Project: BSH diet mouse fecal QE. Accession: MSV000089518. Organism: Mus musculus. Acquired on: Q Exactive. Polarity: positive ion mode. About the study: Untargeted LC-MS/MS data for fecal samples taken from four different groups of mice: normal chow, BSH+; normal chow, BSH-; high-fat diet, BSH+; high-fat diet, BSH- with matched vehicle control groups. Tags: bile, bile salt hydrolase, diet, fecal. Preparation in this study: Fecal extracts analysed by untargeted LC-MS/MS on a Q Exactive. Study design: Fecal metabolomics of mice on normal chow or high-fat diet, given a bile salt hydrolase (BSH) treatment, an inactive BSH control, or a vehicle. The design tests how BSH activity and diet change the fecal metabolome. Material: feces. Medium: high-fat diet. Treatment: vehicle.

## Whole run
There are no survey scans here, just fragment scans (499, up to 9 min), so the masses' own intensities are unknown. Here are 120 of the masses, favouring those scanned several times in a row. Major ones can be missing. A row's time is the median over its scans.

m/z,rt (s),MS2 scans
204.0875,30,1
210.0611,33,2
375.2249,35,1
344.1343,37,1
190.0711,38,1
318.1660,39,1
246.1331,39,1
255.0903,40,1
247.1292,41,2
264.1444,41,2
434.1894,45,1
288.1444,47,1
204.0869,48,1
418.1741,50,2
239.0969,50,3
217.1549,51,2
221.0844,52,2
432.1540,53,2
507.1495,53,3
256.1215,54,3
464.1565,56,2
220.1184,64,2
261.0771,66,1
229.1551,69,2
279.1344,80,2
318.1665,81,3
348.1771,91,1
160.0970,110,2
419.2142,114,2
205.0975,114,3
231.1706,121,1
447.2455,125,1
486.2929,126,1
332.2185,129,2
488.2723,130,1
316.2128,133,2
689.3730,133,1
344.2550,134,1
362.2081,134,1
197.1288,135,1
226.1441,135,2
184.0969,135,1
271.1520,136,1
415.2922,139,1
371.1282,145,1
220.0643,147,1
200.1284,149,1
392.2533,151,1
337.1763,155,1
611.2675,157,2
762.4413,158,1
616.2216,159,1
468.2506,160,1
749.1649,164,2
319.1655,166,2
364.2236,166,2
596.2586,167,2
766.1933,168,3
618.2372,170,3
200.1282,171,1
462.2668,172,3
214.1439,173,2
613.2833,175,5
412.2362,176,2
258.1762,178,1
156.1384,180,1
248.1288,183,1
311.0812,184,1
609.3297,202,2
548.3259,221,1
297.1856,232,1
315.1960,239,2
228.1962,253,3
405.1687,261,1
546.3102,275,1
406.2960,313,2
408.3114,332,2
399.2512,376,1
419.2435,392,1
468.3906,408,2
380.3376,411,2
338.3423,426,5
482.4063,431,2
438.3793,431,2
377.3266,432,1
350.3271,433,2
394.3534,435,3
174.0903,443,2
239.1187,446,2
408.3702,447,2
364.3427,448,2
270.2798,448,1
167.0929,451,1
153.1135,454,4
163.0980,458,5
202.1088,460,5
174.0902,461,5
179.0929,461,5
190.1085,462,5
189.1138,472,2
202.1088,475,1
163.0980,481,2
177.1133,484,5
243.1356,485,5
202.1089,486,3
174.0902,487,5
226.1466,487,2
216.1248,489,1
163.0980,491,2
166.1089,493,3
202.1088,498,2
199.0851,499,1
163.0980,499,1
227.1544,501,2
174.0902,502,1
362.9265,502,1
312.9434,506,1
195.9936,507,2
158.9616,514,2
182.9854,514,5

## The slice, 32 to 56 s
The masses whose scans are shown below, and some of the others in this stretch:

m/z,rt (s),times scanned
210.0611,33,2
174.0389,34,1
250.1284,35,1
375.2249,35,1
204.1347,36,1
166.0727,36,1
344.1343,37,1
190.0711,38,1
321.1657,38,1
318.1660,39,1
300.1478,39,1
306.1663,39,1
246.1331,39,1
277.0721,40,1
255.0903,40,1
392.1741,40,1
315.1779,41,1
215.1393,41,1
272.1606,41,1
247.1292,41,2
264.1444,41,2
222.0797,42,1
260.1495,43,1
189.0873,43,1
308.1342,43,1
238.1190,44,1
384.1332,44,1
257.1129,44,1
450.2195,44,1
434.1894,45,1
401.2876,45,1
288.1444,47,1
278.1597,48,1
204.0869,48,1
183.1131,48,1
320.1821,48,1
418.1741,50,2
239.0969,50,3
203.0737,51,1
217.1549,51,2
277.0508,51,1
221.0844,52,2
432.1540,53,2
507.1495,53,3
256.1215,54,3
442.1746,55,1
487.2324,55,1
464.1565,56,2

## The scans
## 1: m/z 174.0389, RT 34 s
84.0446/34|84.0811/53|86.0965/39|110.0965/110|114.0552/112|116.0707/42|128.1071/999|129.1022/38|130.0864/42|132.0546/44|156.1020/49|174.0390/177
Composition C5H5N5NaO+; not identified further. Another ion of the same compound would help confirm this. Some main peaks are unassigned, so the spectrum may be mixed.

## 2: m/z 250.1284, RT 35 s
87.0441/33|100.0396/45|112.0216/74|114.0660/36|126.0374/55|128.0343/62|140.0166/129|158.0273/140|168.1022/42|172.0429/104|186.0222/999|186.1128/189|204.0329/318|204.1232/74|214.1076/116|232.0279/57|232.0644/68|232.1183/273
Best ion formula, uncertain: C10H20NO6+. This scan alone may not settle the call. Some main peaks are unassigned, so the spectrum may be mixed.

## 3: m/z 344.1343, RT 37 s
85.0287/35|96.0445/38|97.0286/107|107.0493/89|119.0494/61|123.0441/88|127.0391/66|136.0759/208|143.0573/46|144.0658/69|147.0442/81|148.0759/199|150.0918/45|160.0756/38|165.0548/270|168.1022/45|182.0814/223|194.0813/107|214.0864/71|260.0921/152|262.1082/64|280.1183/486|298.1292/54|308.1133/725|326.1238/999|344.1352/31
C15H22NO8+; most likely C15H21NO8 as [M+H]+. No structure assigned. Estimated probability 0.98. Class: Carboxylic acids and derivatives.
Peak formulas, by exact mass: 97.0286: C5H5O2+; 107.0493: C7H7O+; 119.0494: C8H7O+; 123.0441: C7H7O2+; 127.0391: C6H7O3+; 136.0759: C8H10NO+; 144.0658: C6H10NO3+; 147.0442: C9H7O2+; 148.0759: C9H10NO+; 150.0918: C9H12NO+; 165.0548: C9H9O3+; 168.1022: C9H14NO2+; 182.0814: C9H12NO3+; 194.0813: C10H12NO3+; 214.0864: C13H12NO2+; 260.0921: C14H14NO4+; 262.1082: C14H16NO4+; 280.1183: C14H18NO5+ (loss of CH2O2 + H2O); 298.1292: C14H20NO6+ (loss of CH2O2); 308.1133: C15H18NO6+ (loss of 2 H2O); 326.1238: C15H20NO7+ (loss of H2O); 344.1352: C15H22NO8+ precursor
Possible structures for C15H21NO8 [M+H]+ (probability): N-(1-deoxy-fructopyranos-1-yl)-tyrosine betaine, O=C(O)C(Cc1ccc(O)cc1)NCC1(O)OCC(O)C(O)C1O 0.18; N-Fructosyl tyrosine, O=C(O)C(Cc1ccc(O)cc1)NCC1(O)OC(CO)C(O)C1O 0.17; O=C(O)C(Cc1ccc(O)cc1)NCC(=O)C(O)C(O)C(O)CO 0.03; none of these 0.62

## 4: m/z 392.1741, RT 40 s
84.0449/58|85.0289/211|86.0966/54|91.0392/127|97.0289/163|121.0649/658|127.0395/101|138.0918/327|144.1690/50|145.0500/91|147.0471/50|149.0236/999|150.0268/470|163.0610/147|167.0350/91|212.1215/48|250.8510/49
By mass alone: 145.0500 C6H9O4+, 138.0918 C8H12NO+, 127.0395 C6H7O3+, 121.0649 C8H9O+, 97.0289 C5H5O2+, 91.0392 C3H7O3+, 86.0966 C5H12N+, 85.0289 C4H5O2+, 84.0449 C4H6NO+. Formula: undetermined. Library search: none.

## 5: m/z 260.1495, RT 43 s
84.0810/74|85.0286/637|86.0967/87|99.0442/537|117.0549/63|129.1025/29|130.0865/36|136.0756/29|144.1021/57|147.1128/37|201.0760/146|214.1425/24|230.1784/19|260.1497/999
Fragments are those of a acylcarnitine. Mass fits CAR 5:1;O, C12H21NO5, as [M+H]+. The places of the oxygens and of any double bond are not determined.
Peak formulas, by exact mass: 84.0810: C5H10N+; 85.0286: C4H5O2+; 86.0967: C5H12N+; 99.0442: C5H7O2+; 117.0549: C5H9O3+; 130.0865: C6H12NO2+; 136.0756: C8H10NO+; 144.1021: C7H14NO2+; 201.0760: C9H13O5+ (loss of C3H9N); 260.1497: C12H22NO5+ precursor

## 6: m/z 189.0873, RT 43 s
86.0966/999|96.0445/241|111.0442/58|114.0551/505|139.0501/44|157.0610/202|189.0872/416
Composition C7H13N2O4+; not identified further. Estimated probability 0.98.
Peak formulas, by exact mass: 86.0966: C5H12N+; 96.0445: C5H6NO+ (loss of C2H7NO3); 111.0442: C6H7O2+ (loss of CH6N2O2); 114.0551: C5H8NO2+ (loss of C2H5NO2); 139.0501: C6H7N2O2+; 157.0610: C6H9N2O3+ (loss of CH4O); 189.0872: C7H13N2O4+ precursor
Possible structures for C7H14N2O5 [M+H-H2O]+ (probability): [4-hydroxy-2-(hydroxymethyl)-5-methoxyoxolan-3-yl]urea, COC1OC(CO)C(NC(N)=O)C1O 0.11; none of these 0.89

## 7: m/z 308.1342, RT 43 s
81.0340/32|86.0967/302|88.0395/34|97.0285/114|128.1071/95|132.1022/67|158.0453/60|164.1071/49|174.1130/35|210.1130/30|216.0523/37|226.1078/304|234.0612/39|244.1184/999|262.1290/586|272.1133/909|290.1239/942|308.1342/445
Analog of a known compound (CC(C)CC(NC(C=O)C(O)C(O)C(O)CO)C(=O)O); mass difference +13.9793, +O -H2. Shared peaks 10, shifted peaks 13. That gives C12H21NO8 ([M+H]+). Probably CH2 oxidized to a carbonyl; the site is not known. Treat the relationship as a lead only.
Peak formulas, by exact mass: 86.0967: C5H12N+; 97.0285: C5H5O2+; 128.1071: C7H14NO+; 132.1022: C6H14NO2+; 158.0453: C6H8NO4+; 164.1071: C10H14NO+; 174.1130: C8H16NO3+; 210.1130: C11H16NO3+; 226.1078: C11H16NO4+; 234.0612: C8H12NO7+ (loss of C4H10O); 244.1184: C11H18NO5+ (loss of CH2O2 + H2O); 262.1290: C11H20NO6+ (loss of CH2O2); 272.1133: C12H18NO6+ (loss of 2 H2O); 290.1239: C12H20NO7+ (loss of H2O); 308.1342: C12H22NO8+ precursor

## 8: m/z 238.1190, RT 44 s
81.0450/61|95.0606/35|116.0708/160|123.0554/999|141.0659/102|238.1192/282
C11H16N3O3+; most likely C11H15N3O3 as [M+H]+. No structure assigned. Estimated probability 0.99. Class: Carboxylic acids and derivatives.
Peak formulas, by exact mass: 81.0450: C4H5N2+; 116.0708: C5H10NO2+; 123.0554: C6H7N2O+; 141.0659: C6H9N2O2+ (loss of C5H7NO); 238.1192: C11H16N3O3+ precursor
Possible structures for C11H15N3O3 [M+H]+ (probability): O=C(O)C1CCCN1C(=O)CCc1c[nH]cn1 (in silico) 0.21; none of these 0.79

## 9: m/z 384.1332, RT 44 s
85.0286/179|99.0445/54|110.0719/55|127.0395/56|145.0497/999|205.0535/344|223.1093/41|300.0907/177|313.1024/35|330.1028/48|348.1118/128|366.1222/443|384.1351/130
Neutral losses: H2O to 366.1222, 2 H2O to 348.1118. By mass alone: 145.0497 C6H9O4+, 127.0395 C6H7O3+, 110.0719 C5H8N3+, 99.0445 C5H7O2+, 85.0286 C4H5O2+. Formula: undetermined. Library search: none.

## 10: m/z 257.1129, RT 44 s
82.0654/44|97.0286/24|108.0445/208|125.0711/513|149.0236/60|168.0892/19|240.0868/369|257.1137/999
Tentatively 1-(beta-Ribofuranosyl)-1,4-dihydronicotinamide, NC(=O)C1=CN(C2OC(CO)C(O)C2O)C=CC1 (C11H16N2O5, [M+H]+). Estimated probability 0.59.
Peak formulas, by exact mass: 82.0654: C5H8N+; 97.0286: C5H5O2+; 108.0445: C6H6NO+; 125.0711: C6H9N2O+; 149.0236: C8H5O3+; 240.0868: C11H14NO5+ (loss of NH3); 257.1137: C11H17N2O5+ precursor
Possible structures for C11H16N2O5 [M+H]+ (probability): 1-(beta-Ribofuranosyl)-1,4-dihydronicotinamide, NC(=O)C1=CN(C2OC(CO)C(O)C2O)C=CC1 0.59; NC(=O)C1=CN(C2(O)COC(CO)C2O)C=CC1 0.03; none of these 0.38

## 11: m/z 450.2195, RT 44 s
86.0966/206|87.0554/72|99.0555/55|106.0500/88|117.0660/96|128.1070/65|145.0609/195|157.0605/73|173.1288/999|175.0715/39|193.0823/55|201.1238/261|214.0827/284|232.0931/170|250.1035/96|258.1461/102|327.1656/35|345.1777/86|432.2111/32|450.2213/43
C17H32N5O9+; most likely C17H31N5O9 as [M+H]+. No structure assigned. Estimated probability 1.00. Class: Polypeptides.
Peak formulas, by exact mass: 86.0966: C5H12N+; 87.0554: C3H7N2O+; 99.0555: C4H7N2O+; 106.0500: C3H8NO3+; 117.0660: C4H9N2O2+; 128.1070: C7H14NO+; 145.0609: C5H9N2O3+; 157.0605: C6H9N2O3+; 173.1288: C8H17N2O2+; 193.0823: C6H13N2O5+; 201.1238: C9H17N2O3+; 214.0827: C8H12N3O4+; 232.0931: C8H14N3O5+; 250.1035: C8H16N3O6+; 258.1461: C11H20N3O4+; 345.1777: C14H25N4O6+; 450.2213: C17H32N5O9+ precursor
Possible structures for C17H31N5O9 [M+H]+ (probability): CCC(C)C(N)C(=O)NC(CO)C(=O)NCC(=O)NC(CO)C(=O)NC(CO)C(=O)O 0.08; CC(C)CC(NC(=O)C(N)CO)C(=O)NCC(=O)NC(CO)C(=O)NC(CO)C(=O)O (in silico) 0.08; none of these 0.84

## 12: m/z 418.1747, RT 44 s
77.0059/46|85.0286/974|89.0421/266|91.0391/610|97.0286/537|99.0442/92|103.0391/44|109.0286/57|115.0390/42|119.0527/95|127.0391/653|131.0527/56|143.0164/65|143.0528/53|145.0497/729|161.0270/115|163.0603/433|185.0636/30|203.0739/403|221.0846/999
C15H32NO10S+; most likely C15H28O10S as [M+NH4]+. No structure assigned. Estimated probability 0.96. Class: Organooxygen compounds.
Peak formulas, by exact mass: 77.0059: C2H5OS+; 85.0286: C4H5O2+; 89.0421: C4H9S+; 91.0391: C3H7O3+; 97.0286: C5H5O2+; 99.0442: C5H7O2+; 103.0391: C4H7O3+; 109.0286: C6H5O2+; 115.0390: C5H7O3+; 119.0527: C5H11OS+; 127.0391: C6H7O3+; 131.0527: C6H11OS+; 143.0164: C6H7O2S+; 143.0528: C7H11OS+; 145.0497: C6H9O4+; 161.0270: C6H9O3S+; 163.0603: C6H11O5+; 203.0739: C9H15O3S+; 221.0846: C9H17O4S+
Possible structures for C15H28O10S [M+NH4]+ (probability): CC(C)SC1OC(CO)C(O)C(O)C1OC1OC(CO)C(O)C(O)C1O 0.10; CC(C)SC1OC(CO)C(OC2OC(CO)C(O)C(O)C2O)C(O)C1O (in silico) 0.04; none of these 0.86

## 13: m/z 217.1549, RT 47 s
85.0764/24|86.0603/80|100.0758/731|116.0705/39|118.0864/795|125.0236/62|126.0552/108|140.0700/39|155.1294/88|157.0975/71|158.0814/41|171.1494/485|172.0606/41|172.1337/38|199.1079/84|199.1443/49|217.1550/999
C10H21N2O3+; most likely C10H20N2O3 as [M+H]+. No structure assigned. Estimated probability 0.98. Class: Carboxylic acids and derivatives.
Peak formulas, by exact mass: 86.0603: C4H8NO+; 100.0758: C5H10NO+; 116.0705: C5H10NO2+; 118.0864: C5H12NO2+ (loss of C5H9NO); 140.0700: C7H10NO2+; 157.0975: C7H13N2O2+ (loss of C3H8O); 158.0814: C7H12NO3+ (loss of C3H9N); 171.1494: C9H19N2O+ (loss of CH2O2); 172.1337: C9H18NO2+ (loss of CH3NO); 199.1443: C10H19N2O2+ (loss of H2O); 217.1550: C10H21N2O3+ precursor

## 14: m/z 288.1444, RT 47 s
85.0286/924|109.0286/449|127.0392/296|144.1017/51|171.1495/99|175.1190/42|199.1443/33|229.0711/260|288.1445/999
Composition C13H22NO6+; not identified further. Estimated probability 0.97. Class: Fatty Acyls.
Peak formulas, by exact mass: 85.0286: C4H5O2+; 109.0286: C6H5O2+; 127.0392: C6H7O3+; 144.1017: C7H14NO2+; 229.0711: C10H13O6+ (loss of C3H9N); 288.1445: C13H22NO6+ precursor

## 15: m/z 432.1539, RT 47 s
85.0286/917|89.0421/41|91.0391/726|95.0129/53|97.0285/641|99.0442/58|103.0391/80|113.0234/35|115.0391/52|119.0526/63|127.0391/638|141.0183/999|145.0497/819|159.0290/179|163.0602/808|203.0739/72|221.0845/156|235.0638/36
C15H30NO11S+; most likely C15H26O11S as [M+NH4]+. No structure assigned. Estimated probability 0.97. Class: Organooxygen compounds.
Peak formulas, by exact mass: 85.0286: C4H5O2+; 89.0421: C4H9S+; 91.0391: C3H7O3+; 95.0129: C5H3O2+; 97.0285: C5H5O2+; 99.0442: C5H7O2+; 103.0391: C4H7O3+; 115.0391: C5H7O3+; 119.0526: C5H11OS+; 127.0391: C6H7O3+; 141.0183: C6H5O4+; 145.0497: C6H9O4+; 159.0290: C6H7O5+; 163.0602: C6H11O5+; 203.0739: C9H15O3S+; 221.0845: C9H17O4S+

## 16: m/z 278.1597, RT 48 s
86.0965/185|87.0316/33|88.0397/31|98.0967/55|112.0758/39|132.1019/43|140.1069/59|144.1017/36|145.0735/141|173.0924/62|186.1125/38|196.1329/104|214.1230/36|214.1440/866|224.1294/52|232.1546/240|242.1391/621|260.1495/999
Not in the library, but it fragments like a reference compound (CC(C)CC(NC(C=O)C(O)C(O)C(O)CO)C(=O)O) offset by -15.9949 = -O. (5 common, 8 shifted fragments) So [M+H]+ of C12H23NO6. The scaffold is a hypothesis.
Peak formulas, by exact mass: 86.0965: C5H12N+; 132.1019: C6H14NO2+; 140.1069: C8H14NO+; 186.1125: C9H16NO3+ (loss of C3H8O3); 196.1329: C11H18NO2+; 214.1440: C11H20NO3+ (loss of CH2O2 + H2O); 224.1294: C12H18NO3+ (loss of 3 H2O); 232.1546: C11H22NO4+ (loss of CH2O2); 242.1391: C12H20NO4+ (loss of 2 H2O); 260.1495: C12H22NO5+ (loss of H2O)

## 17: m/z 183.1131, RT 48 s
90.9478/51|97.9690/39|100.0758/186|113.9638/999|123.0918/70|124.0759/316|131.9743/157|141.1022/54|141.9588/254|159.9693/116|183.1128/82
Composition C9H15N2O2+; not identified further. This scan alone may not settle the call. Some main peaks are unassigned, so the spectrum may be mixed.

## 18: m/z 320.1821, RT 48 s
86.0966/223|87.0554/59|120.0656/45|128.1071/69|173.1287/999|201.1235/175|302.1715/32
C13H26N3O6+; most likely C13H25N3O6 as [M+H]+. No structure assigned. Estimated probability 0.99. Class: Polypeptides.
Peak formulas, by exact mass: 86.0966: C5H12N+; 87.0554: C3H7N2O+; 120.0656: C4H10NO3+; 128.1071: C7H14NO+; 173.1287: C8H17N2O2+; 201.1235: C9H17N2O3+
Possible structures for C13H25N3O6 [M+H]+ (probability): Ser-Ile-Thr, CCC(C)C(NC(=O)C(N)CO)C(=O)NC(C(=O)O)C(C)O 0.43; Ser-Leu-Thr, CC(C)CC(NC(=O)C(N)CO)C(=O)NC(C(=O)O)C(C)O 0.07; none of these 0.50

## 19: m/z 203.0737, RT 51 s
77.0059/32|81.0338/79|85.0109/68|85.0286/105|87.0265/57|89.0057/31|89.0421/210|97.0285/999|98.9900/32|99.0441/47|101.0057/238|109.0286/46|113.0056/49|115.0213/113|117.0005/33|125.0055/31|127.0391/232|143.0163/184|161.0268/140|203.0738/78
Best ion formula, uncertain: C9H15O3S+. Estimated probability 0.87.
Peak formulas, by exact mass: 81.0338: C5H5O+; 85.0109: C4H5S+; 85.0286: C4H5O2+; 87.0265: C4H7S+; 89.0421: C4H9S+; 97.0285: C5H5O2+; 99.0441: C5H7O2+; 101.0057: C4H5OS+; 109.0286: C6H5O2+; 113.0056: C5H5OS+ (loss of C4H10O2); 115.0213: C5H7OS+ (loss of C4H8O2); 127.0391: C6H7O3+ (loss of C3H8S); 143.0163: C6H7O2S+ (loss of C3H8O); 161.0268: C6H9O3S+ (loss of C3H6); 203.0738: C9H15O3S+ precursor

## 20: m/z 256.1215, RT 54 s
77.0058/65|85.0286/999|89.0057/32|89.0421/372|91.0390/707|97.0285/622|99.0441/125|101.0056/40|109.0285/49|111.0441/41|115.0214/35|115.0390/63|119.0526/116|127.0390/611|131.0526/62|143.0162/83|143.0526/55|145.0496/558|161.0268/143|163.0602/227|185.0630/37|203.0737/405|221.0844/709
Tentatively IPTG, CC(C)SC1OC(CO)C(O)C(O)C1O (C9H18O5S, [M+NH4]+). Estimated probability 0.59. Class: Organooxygen compounds.
Peak formulas, by exact mass: 77.0058: C2H5OS+; 85.0286: C4H5O2+; 89.0421: C4H9S+; 91.0390: C3H7O3+; 97.0285: C5H5O2+; 99.0441: C5H7O2+; 101.0056: C4H5OS+; 109.0285: C6H5O2+; 111.0441: C6H7O2+; 115.0390: C5H7O3+; 119.0526: C5H11OS+; 127.0390: C6H7O3+; 131.0526: C6H11OS+; 143.0162: C6H7O2S+; 143.0526: C7H11OS+; 145.0496: C6H9O4+; 161.0268: C6H9O3S+; 163.0602: C6H11O5+; 203.0737: C9H15O3S+ (loss of 2 H2O + NH3); 221.0844: C9H17O4S+ (loss of H2O + NH3)
Possible structures for C9H18O5S [M+NH4]+ (probability): IPTG, CC(C)SC1OC(CO)C(O)C(O)C1O 0.59; 2-(hydroxymethyl)-6-propylsulfanyloxane-3,4,5-triol, CCCSC1OC(CO)C(O)C(O)C1O 0.11; CC(C)SC1OC(C(O)CO)C(O)C1O 0.04; CCCSC1OC(C(O)CO)C(O)C1O 0.03; none of these 0.23

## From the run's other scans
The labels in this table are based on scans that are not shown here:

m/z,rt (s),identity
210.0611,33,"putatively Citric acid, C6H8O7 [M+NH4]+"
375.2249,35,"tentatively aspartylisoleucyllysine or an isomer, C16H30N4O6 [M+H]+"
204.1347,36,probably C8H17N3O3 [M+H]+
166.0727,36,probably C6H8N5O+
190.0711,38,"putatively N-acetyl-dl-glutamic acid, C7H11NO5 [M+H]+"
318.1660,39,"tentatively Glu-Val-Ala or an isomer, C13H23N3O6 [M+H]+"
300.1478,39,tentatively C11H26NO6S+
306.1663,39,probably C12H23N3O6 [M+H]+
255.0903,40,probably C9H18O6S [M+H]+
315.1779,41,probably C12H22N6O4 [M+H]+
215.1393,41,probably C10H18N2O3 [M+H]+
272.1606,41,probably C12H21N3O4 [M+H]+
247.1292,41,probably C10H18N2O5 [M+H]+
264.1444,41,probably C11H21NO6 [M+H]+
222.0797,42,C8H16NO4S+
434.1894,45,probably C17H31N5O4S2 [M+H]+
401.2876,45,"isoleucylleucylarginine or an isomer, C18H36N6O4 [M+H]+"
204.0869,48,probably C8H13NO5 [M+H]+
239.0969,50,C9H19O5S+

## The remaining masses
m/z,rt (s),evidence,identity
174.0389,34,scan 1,probably C5H5N5NaO+ (the spectrum may be mixed)
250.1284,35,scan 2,tentatively C10H20NO6+ (the spectrum may be mixed)
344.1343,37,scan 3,probably C15H21NO8 [M+H]+
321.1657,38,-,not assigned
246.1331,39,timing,probably [M+H-H2O]+ of the molecule that gives 264.1444 (C11H21NO6)
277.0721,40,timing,probably [M+Na]+ of the molecule that gives 255.0903 (C9H18O6S)
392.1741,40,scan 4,not assigned
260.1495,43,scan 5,"CAR 5:1;O, C12H21NO5 [M+H]+"
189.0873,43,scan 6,C7H13N2O4+
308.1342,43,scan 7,probably C12H21NO8 [M+H]+
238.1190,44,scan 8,probably C11H15N3O3 [M+H]+
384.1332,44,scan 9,not assigned
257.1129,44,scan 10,"tentatively 1-(beta-Ribofuranosyl)-1,4-dihydronicotinamide, C11H16N2O5 [M+H]+"
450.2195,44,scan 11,probably C17H31N5O9 [M+H]+
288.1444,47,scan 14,C13H22NO6+
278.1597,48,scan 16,probably C12H23NO6 [M+H]+
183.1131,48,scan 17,probably C9H15N2O2+ (the spectrum may be mixed)
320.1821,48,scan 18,probably C13H25N3O6 [M+H]+
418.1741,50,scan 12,probably C15H28O10S [M+NH4]+
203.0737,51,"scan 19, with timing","probably [M+H-2H2O]+ of the molecule that gives 256.1215 (tentatively IPTG), usually a lab contaminant"
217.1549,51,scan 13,probably C10H20N2O3 [M+H]+
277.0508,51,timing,"probably [M+K]+ of the molecule that gives 256.1215 (tentatively IPTG), usually a lab contaminant"
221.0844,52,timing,"probably [M+H-H2O]+ of the molecule that gives 256.1215 (tentatively IPTG), usually a lab contaminant"
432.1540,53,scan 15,probably C15H26O11S [M+NH4]+
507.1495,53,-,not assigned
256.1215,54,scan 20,"tentatively IPTG, C9H18O5S [M+NH4]+, usually a lab contaminant"
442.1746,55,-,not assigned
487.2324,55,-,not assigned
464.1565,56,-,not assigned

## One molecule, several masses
- At 40 s, 2 masses probably come from one molecule, C9H18O6S: 255.0903 [M+H]+ and 277.0721 [M+Na]+.
- At 41 s, 2 masses probably come from one molecule, C11H21NO6: 264.1444 [M+H]+ and 246.1331 [M+H-H2O]+.
- At 54 s, 4 masses probably come from one molecule, tentatively IPTG (C9H18O5S), usually a lab contaminant: 256.1215 [M+NH4]+, 277.0508 [M+K]+, 221.0844 [M+H-H2O]+ and 203.0737 [M+H-2H2O]+.